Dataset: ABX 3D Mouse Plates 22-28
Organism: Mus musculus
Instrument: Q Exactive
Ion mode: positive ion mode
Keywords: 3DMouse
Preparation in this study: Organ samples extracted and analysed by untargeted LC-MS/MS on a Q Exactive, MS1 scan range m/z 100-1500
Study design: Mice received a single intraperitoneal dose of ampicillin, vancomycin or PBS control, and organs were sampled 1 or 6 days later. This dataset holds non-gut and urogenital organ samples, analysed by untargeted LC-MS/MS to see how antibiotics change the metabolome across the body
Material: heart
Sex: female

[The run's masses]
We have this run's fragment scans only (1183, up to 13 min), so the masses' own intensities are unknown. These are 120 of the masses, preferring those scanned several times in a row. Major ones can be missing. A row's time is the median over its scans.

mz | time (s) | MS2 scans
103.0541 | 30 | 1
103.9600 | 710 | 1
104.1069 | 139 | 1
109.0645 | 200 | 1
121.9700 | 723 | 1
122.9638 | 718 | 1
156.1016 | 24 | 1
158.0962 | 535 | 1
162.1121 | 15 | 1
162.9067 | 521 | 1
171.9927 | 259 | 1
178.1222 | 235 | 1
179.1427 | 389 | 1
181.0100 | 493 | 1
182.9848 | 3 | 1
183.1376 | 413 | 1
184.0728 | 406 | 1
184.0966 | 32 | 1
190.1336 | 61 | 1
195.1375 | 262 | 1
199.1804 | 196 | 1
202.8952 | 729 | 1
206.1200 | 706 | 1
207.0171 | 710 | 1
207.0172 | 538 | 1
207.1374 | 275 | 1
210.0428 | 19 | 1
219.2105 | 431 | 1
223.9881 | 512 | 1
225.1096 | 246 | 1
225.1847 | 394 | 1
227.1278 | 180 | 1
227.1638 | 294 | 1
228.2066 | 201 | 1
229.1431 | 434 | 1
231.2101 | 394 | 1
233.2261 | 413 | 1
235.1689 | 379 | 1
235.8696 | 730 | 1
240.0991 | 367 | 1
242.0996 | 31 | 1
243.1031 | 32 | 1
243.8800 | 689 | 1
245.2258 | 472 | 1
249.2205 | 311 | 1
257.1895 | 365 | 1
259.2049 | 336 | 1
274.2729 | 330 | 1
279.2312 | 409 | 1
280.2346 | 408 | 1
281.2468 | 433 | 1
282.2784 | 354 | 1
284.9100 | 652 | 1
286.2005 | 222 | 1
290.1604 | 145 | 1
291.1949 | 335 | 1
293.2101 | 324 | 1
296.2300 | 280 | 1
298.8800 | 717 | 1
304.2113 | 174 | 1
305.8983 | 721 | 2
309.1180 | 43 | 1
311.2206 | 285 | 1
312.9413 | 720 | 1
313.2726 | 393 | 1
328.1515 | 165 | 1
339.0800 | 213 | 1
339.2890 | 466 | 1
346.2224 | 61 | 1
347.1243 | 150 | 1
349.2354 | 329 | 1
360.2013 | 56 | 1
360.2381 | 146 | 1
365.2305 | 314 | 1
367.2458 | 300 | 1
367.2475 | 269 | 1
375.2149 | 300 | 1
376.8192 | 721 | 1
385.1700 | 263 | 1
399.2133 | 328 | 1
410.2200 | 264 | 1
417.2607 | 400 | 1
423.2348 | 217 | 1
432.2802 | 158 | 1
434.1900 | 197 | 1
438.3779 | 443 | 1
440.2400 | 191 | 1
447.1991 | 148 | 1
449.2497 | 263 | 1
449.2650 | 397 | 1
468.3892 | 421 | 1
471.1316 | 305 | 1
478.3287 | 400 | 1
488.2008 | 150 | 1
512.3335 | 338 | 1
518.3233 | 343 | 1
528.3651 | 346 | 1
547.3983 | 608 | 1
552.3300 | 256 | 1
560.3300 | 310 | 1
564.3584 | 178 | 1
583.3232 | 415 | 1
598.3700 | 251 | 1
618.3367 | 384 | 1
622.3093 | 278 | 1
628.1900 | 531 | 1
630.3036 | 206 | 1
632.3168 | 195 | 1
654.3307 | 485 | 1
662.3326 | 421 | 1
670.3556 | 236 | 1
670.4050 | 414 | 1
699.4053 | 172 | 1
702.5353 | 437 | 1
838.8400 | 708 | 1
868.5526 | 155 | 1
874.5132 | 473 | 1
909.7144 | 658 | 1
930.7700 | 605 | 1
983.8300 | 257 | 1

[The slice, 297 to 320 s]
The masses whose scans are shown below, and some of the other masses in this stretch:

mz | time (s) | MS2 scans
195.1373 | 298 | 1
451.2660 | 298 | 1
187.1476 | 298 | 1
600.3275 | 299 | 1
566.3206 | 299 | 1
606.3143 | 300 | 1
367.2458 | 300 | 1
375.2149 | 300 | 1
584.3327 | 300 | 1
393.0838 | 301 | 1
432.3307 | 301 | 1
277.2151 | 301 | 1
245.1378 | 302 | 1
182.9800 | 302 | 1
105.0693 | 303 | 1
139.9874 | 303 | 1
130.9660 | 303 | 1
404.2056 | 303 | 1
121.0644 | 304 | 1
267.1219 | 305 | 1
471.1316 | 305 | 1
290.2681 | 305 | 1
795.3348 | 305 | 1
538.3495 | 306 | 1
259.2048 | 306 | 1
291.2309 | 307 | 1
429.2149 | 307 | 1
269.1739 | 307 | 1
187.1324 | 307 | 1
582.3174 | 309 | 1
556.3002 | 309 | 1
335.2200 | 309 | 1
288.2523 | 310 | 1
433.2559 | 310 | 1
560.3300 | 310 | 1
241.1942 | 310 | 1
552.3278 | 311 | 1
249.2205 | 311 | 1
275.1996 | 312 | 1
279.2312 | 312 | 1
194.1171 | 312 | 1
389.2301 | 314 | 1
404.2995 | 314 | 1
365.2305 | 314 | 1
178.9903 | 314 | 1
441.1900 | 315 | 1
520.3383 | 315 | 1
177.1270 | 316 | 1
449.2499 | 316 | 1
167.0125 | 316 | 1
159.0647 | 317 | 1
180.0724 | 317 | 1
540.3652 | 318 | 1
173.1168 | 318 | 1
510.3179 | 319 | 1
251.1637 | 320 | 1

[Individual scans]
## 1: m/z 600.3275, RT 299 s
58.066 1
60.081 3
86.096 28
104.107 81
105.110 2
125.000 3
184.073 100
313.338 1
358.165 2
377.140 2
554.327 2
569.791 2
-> Likely formula C30H50NO9P ([M+H]+, ion C30H51NO9P+). Confidence 0.72. Class: Glycerophospholipids.
Peaks:
86.096 C5H12N+
104.107 C5H14NO+
184.073 C5H15NO4P+

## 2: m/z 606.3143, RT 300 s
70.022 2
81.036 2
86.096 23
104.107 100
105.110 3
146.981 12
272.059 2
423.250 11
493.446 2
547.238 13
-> A weak lead: LPC 22:6;O, C30H50NO8P, [M+Na]+. Confidence 0.59.
Peaks:
86.096 C5H12N+
104.107 C5H14NO+
146.981 C2H5NaO4P+

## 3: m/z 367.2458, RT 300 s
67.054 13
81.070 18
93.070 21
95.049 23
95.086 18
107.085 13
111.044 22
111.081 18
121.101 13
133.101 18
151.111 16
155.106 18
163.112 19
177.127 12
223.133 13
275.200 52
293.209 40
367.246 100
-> Tentative composition C21H35O5+. Confidence 0.85.
Peaks:
67.054 C5H7+
81.070 C6H9+
93.070 C7H9+
95.049 C6H7O+
95.086 C7H11+
107.085 C8H11+
111.044 C6H7O2+
111.081 C7H11O+
121.101 C9H13+
133.101 C10H13+
151.111 C10H15O+
155.106 C9H15O2+
163.112 C11H15O+
177.127 C12H17O+ (loss of C9H18O4)
223.133 C13H19O3+ (loss of C8H16O2)
275.200 C18H27O2+ (loss of C3H8O3)
367.246 precursor

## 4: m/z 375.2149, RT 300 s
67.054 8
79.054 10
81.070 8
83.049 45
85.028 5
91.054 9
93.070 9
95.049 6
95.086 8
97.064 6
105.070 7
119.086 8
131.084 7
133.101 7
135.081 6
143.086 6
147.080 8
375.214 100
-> Tentative composition C22H31O5+. Confidence 0.85.
Peaks:
67.054 C5H7+
79.054 C6H7+
81.070 C6H9+
83.049 C5H7O+
85.028 C4H5O2+
91.054 C7H7+
93.070 C7H9+
95.049 C6H7O+
95.086 C7H11+
97.064 C6H9O+
105.070 C8H9+
119.086 C9H11+
131.084 C10H11+
133.101 C10H13+
135.081 C9H11O+
143.086 C11H11+
147.080 C10H11O+
375.214 precursor

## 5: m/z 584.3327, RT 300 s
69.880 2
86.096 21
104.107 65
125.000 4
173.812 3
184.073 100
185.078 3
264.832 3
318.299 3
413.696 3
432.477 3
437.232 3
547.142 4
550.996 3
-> Appears at about the same time as scan 2, and the two masses fit one molecule, C30H50NO8P, as [M+Na]+ there and [M+H]+ here. A weak lead: LPC 22:6;O, C30H50NO8P, [M+H]+. Confidence 0.57.
Peaks:
86.096 C5H12N+
104.107 C5H14NO+
125.000 C2H6O4P+
184.073 C5H15NO4P+

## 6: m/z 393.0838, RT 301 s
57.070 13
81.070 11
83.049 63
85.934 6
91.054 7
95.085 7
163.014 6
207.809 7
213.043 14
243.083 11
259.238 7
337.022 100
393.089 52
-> Precursor loses C4H8 to 337.022. Small ions: 95.085 C7H11+, 91.054 C7H7+, 83.049 C5H7O+, 81.070 C6H9+, 57.070 C4H9+. No formula scored well. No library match.

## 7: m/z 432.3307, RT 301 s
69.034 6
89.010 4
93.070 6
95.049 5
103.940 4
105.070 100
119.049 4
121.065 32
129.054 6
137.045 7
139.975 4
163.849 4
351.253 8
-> Tentative formulas, best first: C23H46NO6+ 0.83. If C23H46NO6+: peaks explained: 351.253 C21H35O4+, 129.054 C6H9O3+, 121.065 C8H9O+, 119.049 C8H7O+, 105.070 C8H9+, 95.049 C6H7O+, 93.070 C7H9+, 69.034 C4H5O+. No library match.

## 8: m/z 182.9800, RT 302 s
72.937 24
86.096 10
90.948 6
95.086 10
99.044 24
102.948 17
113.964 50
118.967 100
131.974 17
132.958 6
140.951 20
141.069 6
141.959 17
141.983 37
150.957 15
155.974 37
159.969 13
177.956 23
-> Likely inorganic or metal-containing ion. Confidence 0.80.

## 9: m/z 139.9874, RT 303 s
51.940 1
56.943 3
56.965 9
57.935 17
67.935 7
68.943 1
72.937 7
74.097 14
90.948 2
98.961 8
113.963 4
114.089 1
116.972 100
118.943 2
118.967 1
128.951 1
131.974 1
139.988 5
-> Likely inorganic or metal-containing ion. Confidence 0.80.

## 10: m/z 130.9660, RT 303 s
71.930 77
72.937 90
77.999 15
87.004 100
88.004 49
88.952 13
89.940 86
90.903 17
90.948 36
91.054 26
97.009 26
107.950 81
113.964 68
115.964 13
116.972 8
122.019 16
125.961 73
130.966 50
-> Likely iron adduct ion: FeC2H5NO2+. Confidence 0.97.

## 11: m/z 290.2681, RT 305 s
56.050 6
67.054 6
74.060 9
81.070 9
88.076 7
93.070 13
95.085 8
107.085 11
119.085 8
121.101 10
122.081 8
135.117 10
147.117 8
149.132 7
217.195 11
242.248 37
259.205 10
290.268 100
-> Tentative composition C16H36NO3+. Confidence 0.69.
Peaks:
56.050 C3H6N+
67.054 C5H7+
74.060 C3H8NO+
81.070 C6H9+
88.076 C4H10NO+
93.070 C7H9+
95.085 C7H11+
107.085 C8H11+
119.085 C9H11+
121.101 C9H13+
122.081 C4H12NO3+ (loss of C12H24)
135.117 C10H15+
147.117 C11H15+
149.132 C11H17+
242.248 C15H32NO+ (loss of CH4O2)
290.268 precursor

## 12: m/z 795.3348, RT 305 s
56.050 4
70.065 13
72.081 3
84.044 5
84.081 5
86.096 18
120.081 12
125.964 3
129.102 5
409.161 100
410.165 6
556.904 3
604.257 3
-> Small ions: 129.102 C6H13N2O+, 120.081 C8H10N+, 86.096 C5H12N+, 84.044 C4H6NO+, 70.065 C4H8N+. Often a marker: 86.096 (leucine or isoleucine immonium); isomers are possible. No formula scored well. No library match.

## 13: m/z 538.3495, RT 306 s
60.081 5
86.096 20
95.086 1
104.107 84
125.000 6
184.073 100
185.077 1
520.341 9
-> [M+H]+ of LPC 18:1;O, C26H52NO8P. Confidence 0.91.
Peaks:
60.081 C3H10N+
86.096 C5H12N+
104.107 C5H14NO+
125.000 C2H6O4P+
184.073 C5H15NO4P+
520.341 C26H51NO7P+ (loss of H2O)

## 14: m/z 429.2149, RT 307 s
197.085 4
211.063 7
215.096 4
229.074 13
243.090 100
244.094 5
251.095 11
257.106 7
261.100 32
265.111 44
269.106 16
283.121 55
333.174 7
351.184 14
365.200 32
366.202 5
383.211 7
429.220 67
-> Precursor loses CH2O2 + H2O to 365.200. Tentative formulas, best first: C19H33N4O5S+ 0.12. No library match.

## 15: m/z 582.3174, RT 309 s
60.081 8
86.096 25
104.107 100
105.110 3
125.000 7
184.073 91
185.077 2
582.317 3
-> Tentative composition C30H49NO8P+. Confidence 0.76. Class: Glycerophospholipids.
Peaks:
60.081 C3H10N+
86.096 C5H12N+
104.107 C5H14NO+
125.000 C2H6O4P+
184.073 C5H15NO4P+
582.317 precursor

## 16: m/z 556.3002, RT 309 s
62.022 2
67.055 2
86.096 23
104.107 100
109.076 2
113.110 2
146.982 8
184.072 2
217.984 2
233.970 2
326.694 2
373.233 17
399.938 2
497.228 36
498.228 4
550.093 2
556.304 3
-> Likely formula C26H48NO8P ([M+Na]+, ion C26H48NNaO8P+). Confidence 0.82. Class: Glycerophospholipids.
Ranked candidates for C26H48NO8P [M+Na]+:
0.12 CCCCCc1oc(CCCCCCC(=O)OCC(O)COP(=O)([O-])OCC[N+](C)(C)C)c(C)c1C (in silico)
0.05 CCCCCc1oc(CCCCCCC(=O)OC(CO)COP(=O)([O-])OCC[N+](C)(C)C)c(C)c1C (in silico)
0.83 none of these
Peaks:
86.096 C5H12N+
104.107 C5H14NO+
146.982 C2H5NaO4P+
497.228 C23H39NaO8P+ (loss of C3H9N)
556.304 precursor

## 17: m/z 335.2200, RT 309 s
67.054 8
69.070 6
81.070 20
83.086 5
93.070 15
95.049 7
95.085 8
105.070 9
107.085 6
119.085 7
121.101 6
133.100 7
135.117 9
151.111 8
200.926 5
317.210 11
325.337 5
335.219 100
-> Tentative composition C18H32NaO4+. Confidence 0.64.
Peaks:
67.054 C5H7+
69.070 C5H9+
81.070 C6H9+
83.086 C6H11+
93.070 C7H9+
95.049 C6H7O+
95.085 C7H11+
105.070 C8H9+
107.085 C8H11+
119.085 C9H11+
121.101 C9H13+
133.100 C10H13+
135.117 C10H15+
151.111 C10H15O+ (loss of C8H17NaO3)
335.219 precursor

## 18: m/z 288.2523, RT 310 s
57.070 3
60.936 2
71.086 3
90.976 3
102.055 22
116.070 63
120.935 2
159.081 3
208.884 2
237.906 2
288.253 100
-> [M+H]+ of C16H33NO3; probably 2-(dodecylamino)-3-hydroxybutanoic acid, CCCCCCCCCCCCNC(C(=O)O)C(C)O or a near isomer. Confidence 0.79. Class: Carboxylic acids and derivatives.
Ranked candidates for C16H33NO3 [M+H]+:
0.35 2-(dodecylamino)-3-hydroxybutanoic acid, CCCCCCCCCCCCNC(C(=O)O)C(C)O
0.06 3-[2-hydroxydodecyl(methyl)amino]propanoic acid, CCCCCCCCCCC(O)CN(C)CCC(=O)O
0.59 none of these
Peaks:
57.070 C4H9+
71.086 C5H11+
102.055 C4H8NO2+ (loss of C12H26O)
116.070 C5H10NO2+ (loss of C11H24O)
288.253 precursor

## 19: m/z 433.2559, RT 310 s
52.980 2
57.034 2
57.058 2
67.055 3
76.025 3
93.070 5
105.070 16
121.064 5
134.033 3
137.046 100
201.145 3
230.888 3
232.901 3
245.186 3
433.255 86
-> Tentative composition C23H38NaO6+. A better scan would help confirm this.

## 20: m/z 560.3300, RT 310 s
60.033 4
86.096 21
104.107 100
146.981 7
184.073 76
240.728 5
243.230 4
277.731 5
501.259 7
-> Appears at about the same time as scan 13, and the two masses fit one molecule, C26H52NO8P, as [M+H]+ there and [M+Na]+ here. Probably LPC 18:1;O, C26H52NO8P, as [M+Na]+. This ion alone may not settle the call. Confidence 0.83.
Peaks:
86.096 C5H12N+
104.107 C5H14NO+
146.981 C2H5NaO4P+
501.259 C23H43NaO8P+ (loss of C3H9N)

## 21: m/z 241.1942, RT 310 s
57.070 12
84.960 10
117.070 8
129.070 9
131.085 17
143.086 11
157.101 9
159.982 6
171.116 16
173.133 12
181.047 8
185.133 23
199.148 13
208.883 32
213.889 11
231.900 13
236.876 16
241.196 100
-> The ion is C18H25+. Confidence 0.99.
Peaks:
57.070 C4H9+ (loss of C14H16)
117.070 C9H9+ (loss of C9H16)
129.070 C10H9+ (loss of C8H16)
131.085 C10H11+ (loss of C8H14)
143.086 C11H11+ (loss of C7H14)
157.101 C12H13+ (loss of C6H12)
171.116 C13H15+ (loss of C5H10)
173.133 C13H17+ (loss of C5H8)
185.133 C14H17+ (loss of C4H8)
199.148 C15H19+ (loss of C3H6)
241.196 precursor

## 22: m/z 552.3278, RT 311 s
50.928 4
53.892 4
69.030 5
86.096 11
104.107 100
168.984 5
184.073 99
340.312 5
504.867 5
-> A weak lead: LPC 18:2;O2, C26H50NO9P, [M+H]+. Confidence 0.90.
Peaks:
86.096 C5H12N+
104.107 C5H14NO+
184.073 C5H15NO4P+

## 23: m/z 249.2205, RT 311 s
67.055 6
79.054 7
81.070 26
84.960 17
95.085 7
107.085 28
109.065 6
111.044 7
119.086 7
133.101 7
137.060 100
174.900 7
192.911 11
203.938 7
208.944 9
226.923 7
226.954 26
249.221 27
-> The ion is C17H29O+. A better scan would help confirm this. Some main peaks are unassigned, so the spectrum may be mixed.

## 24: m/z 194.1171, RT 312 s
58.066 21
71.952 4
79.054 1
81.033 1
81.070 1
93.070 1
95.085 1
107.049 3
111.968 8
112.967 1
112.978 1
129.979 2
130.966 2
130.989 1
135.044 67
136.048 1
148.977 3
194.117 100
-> [M]+ of C11H16NO2; best candidate, uncertain: (4-carboxyphenyl)methyl-trimethylazanium, C[N+](C)(C)Cc1ccc(C(=O)O)cc1. Confidence 0.57.
Ranked candidates for C11H16NO2 [M]+:
0.57 (4-carboxyphenyl)methyl-trimethylazanium, C[N+](C)(C)Cc1ccc(C(=O)O)cc1
0.06 (3-carboxyphenyl)methyl-trimethylazanium, C[N+](C)(C)Cc1cccc(C(=O)O)c1
0.37 none of these
Peaks:
58.066 C3H8N+ (loss of C8H8O2)
107.049 C7H7O+ (loss of C4H9NO)
135.044 C8H7O2+ (loss of C3H9N)
194.117 precursor

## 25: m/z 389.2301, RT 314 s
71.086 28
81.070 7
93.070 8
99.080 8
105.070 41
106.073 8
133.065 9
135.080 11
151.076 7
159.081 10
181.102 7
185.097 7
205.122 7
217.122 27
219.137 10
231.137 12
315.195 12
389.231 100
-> Tentative composition C23H33O5+. A better scan would help confirm this. Confidence 0.80.
Peaks:
71.086 C5H11+
81.070 C6H9+
93.070 C7H9+
99.080 C6H11O+
105.070 C8H9+
133.065 C9H9O+
135.080 C9H11O+
151.076 C9H11O2+
159.081 C11H11O+
181.102 C14H13+
205.122 C13H17O2+ (loss of C10H16O3)
217.122 C14H17O2+ (loss of C9H16O3)
231.137 C15H19O2+ (loss of C8H14O3)
315.195 C20H27O3+ (loss of C3H6O2)
389.231 precursor

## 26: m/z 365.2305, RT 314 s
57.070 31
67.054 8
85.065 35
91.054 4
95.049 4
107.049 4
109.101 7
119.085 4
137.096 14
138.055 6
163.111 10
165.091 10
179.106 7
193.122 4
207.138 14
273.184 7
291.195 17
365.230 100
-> Tentative composition C21H33O5+. A better scan would help confirm this. Confidence 0.73.
Peaks:
57.070 C4H9+
67.054 C5H7+
85.065 C5H9O+
91.054 C7H7+
95.049 C6H7O+
107.049 C7H7O+
109.101 C8H13+
119.085 C9H11+
137.096 C9H13O+
163.111 C11H15O+
165.091 C10H13O2+
179.106 C11H15O2+ (loss of C10H18O3)
193.122 C12H17O2+ (loss of C9H16O3)
207.138 C13H19O2+ (loss of C8H14O3)
273.184 C18H25O2+ (loss of C3H8O3)
291.195 C18H27O3+ (loss of C3H6O2)
365.230 precursor

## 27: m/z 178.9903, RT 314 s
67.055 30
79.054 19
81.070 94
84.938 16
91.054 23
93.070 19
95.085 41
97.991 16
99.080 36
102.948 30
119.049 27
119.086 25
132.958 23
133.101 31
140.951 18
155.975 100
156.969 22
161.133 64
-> Likely iron adduct ion: FeC6H7N2O+. Confidence 0.97.

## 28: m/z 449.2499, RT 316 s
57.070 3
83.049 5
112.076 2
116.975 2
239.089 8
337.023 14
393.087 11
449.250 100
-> Tentative composition C23H38NaO7+. A better scan would help confirm this.

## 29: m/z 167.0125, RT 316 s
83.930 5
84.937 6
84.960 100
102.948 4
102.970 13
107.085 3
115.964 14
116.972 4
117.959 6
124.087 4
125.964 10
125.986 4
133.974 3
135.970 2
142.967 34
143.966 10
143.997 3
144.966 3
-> Likely inorganic or metal-containing ion. Confidence 0.80.

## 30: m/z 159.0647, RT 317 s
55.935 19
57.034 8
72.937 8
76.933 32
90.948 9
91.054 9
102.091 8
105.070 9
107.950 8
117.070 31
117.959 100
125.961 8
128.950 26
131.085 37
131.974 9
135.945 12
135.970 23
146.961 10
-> Tentative composition C7H11O4+. A better scan would help confirm this. Some main peaks are unassigned, so the spectrum may be mixed.

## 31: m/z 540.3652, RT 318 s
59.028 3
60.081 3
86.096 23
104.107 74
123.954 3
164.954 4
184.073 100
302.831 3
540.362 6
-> Likely formula C26H54NO8P ([M+H]+, ion C26H55NO8P+). Confidence 0.93. Class: Glycerophospholipids.
Peaks:
86.096 C5H12N+
104.107 C5H14NO+
184.073 C5H15NO4P+
540.362 precursor

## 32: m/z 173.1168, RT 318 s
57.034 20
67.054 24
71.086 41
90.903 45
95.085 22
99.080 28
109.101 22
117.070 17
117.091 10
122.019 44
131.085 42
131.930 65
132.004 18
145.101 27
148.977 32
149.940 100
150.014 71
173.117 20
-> Tentative composition C9H17O3+. Some main peaks are unassigned, so the spectrum may be mixed.

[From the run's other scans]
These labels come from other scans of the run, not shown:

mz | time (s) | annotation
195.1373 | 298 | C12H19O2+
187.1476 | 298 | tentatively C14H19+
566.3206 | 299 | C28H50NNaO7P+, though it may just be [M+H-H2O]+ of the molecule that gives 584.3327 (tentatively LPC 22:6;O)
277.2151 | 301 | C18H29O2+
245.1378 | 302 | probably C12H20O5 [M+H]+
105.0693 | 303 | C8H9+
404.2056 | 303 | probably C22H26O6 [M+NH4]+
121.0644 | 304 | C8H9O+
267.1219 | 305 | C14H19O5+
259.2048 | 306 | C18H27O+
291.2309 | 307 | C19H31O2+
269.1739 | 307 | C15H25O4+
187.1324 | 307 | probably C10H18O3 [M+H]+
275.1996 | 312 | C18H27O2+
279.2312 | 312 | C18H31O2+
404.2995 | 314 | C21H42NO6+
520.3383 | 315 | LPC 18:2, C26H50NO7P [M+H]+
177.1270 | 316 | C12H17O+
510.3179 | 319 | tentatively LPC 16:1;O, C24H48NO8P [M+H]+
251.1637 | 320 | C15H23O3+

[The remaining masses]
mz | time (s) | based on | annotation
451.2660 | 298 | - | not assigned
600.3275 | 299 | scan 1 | probably C30H50NO9P [M+H]+
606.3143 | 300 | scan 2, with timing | probably [M+Na]+ of the molecule that gives 584.3327 (tentatively LPC 22:6;O)
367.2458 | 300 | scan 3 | tentatively C21H35O5+
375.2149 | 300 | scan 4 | tentatively C22H31O5+
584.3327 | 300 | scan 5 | tentatively LPC 22:6;O, C30H50NO8P [M+H]+
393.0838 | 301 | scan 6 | not assigned
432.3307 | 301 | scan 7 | not assigned
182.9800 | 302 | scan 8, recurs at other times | probably an inorganic or metal-containing ion (perhaps background, or a peak's tail)
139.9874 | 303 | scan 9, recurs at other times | probably an inorganic or metal-containing ion (perhaps background, or a peak's tail)
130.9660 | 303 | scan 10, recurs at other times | probably an iron adduct ion (perhaps background, or a peak's tail)
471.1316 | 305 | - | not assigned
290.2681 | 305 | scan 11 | tentatively C16H36NO3+
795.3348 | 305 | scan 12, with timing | probably [2M+Na]+ of the molecule that gives 404.2056 (C22H26O6)
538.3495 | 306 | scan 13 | LPC 18:1;O, C26H52NO8P [M+H]+
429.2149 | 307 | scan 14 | not assigned
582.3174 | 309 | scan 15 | tentatively C30H49NO8P+
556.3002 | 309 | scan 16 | probably C26H48NO8P [M+Na]+
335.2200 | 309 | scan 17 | tentatively C18H32NaO4+
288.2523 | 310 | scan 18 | likely 2-(dodecylamino)-3-hydroxybutanoic acid or an isomer, C16H33NO3 [M+H]+
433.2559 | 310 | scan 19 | tentatively C23H38NaO6+
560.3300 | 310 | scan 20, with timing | probably [M+Na]+ of the molecule that gives 538.3495 (LPC 18:1;O)
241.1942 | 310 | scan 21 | C18H25+
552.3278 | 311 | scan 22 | tentatively LPC 18:2;O2, C26H50NO9P [M+H]+
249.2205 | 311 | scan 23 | probably C17H29O+ (the spectrum may be mixed)
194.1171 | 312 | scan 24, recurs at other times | tentatively (4-carboxyphenyl)methyl-trimethylazanium, C11H16NO2 [M]+, usually a lab contaminant (perhaps background, or a peak's tail)
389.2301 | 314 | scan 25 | tentatively C23H33O5+
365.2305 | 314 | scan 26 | tentatively C21H33O5+
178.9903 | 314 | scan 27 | probably an iron adduct ion
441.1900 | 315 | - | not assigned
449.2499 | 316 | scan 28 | tentatively C23H38NaO7+
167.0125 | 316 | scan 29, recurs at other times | probably an inorganic or metal-containing ion (perhaps background, or a peak's tail)
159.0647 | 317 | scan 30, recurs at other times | tentatively C7H11O4+ (the spectrum may be mixed) (perhaps background, or a peak's tail)
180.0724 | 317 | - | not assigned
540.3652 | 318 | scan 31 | probably C26H54NO8P [M+H]+
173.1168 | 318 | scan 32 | tentatively C9H17O3+ (the spectrum may be mixed)

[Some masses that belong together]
- At 300 s, 2 masses probably come from one molecule, tentatively LPC 22:6;O (C30H50NO8P): 584.3327 [M+H]+ and 606.3143 [M+Na]+.
- At 303 s, 2 masses probably come from one molecule, C22H26O6: 404.2056 [M+NH4]+ and 795.3348 [2M+Na]+.
- At 306 s, 2 masses probably come from one molecule, LPC 18:1;O (C26H52NO8P): 538.3495 [M+H]+ and 560.3300 [M+Na]+.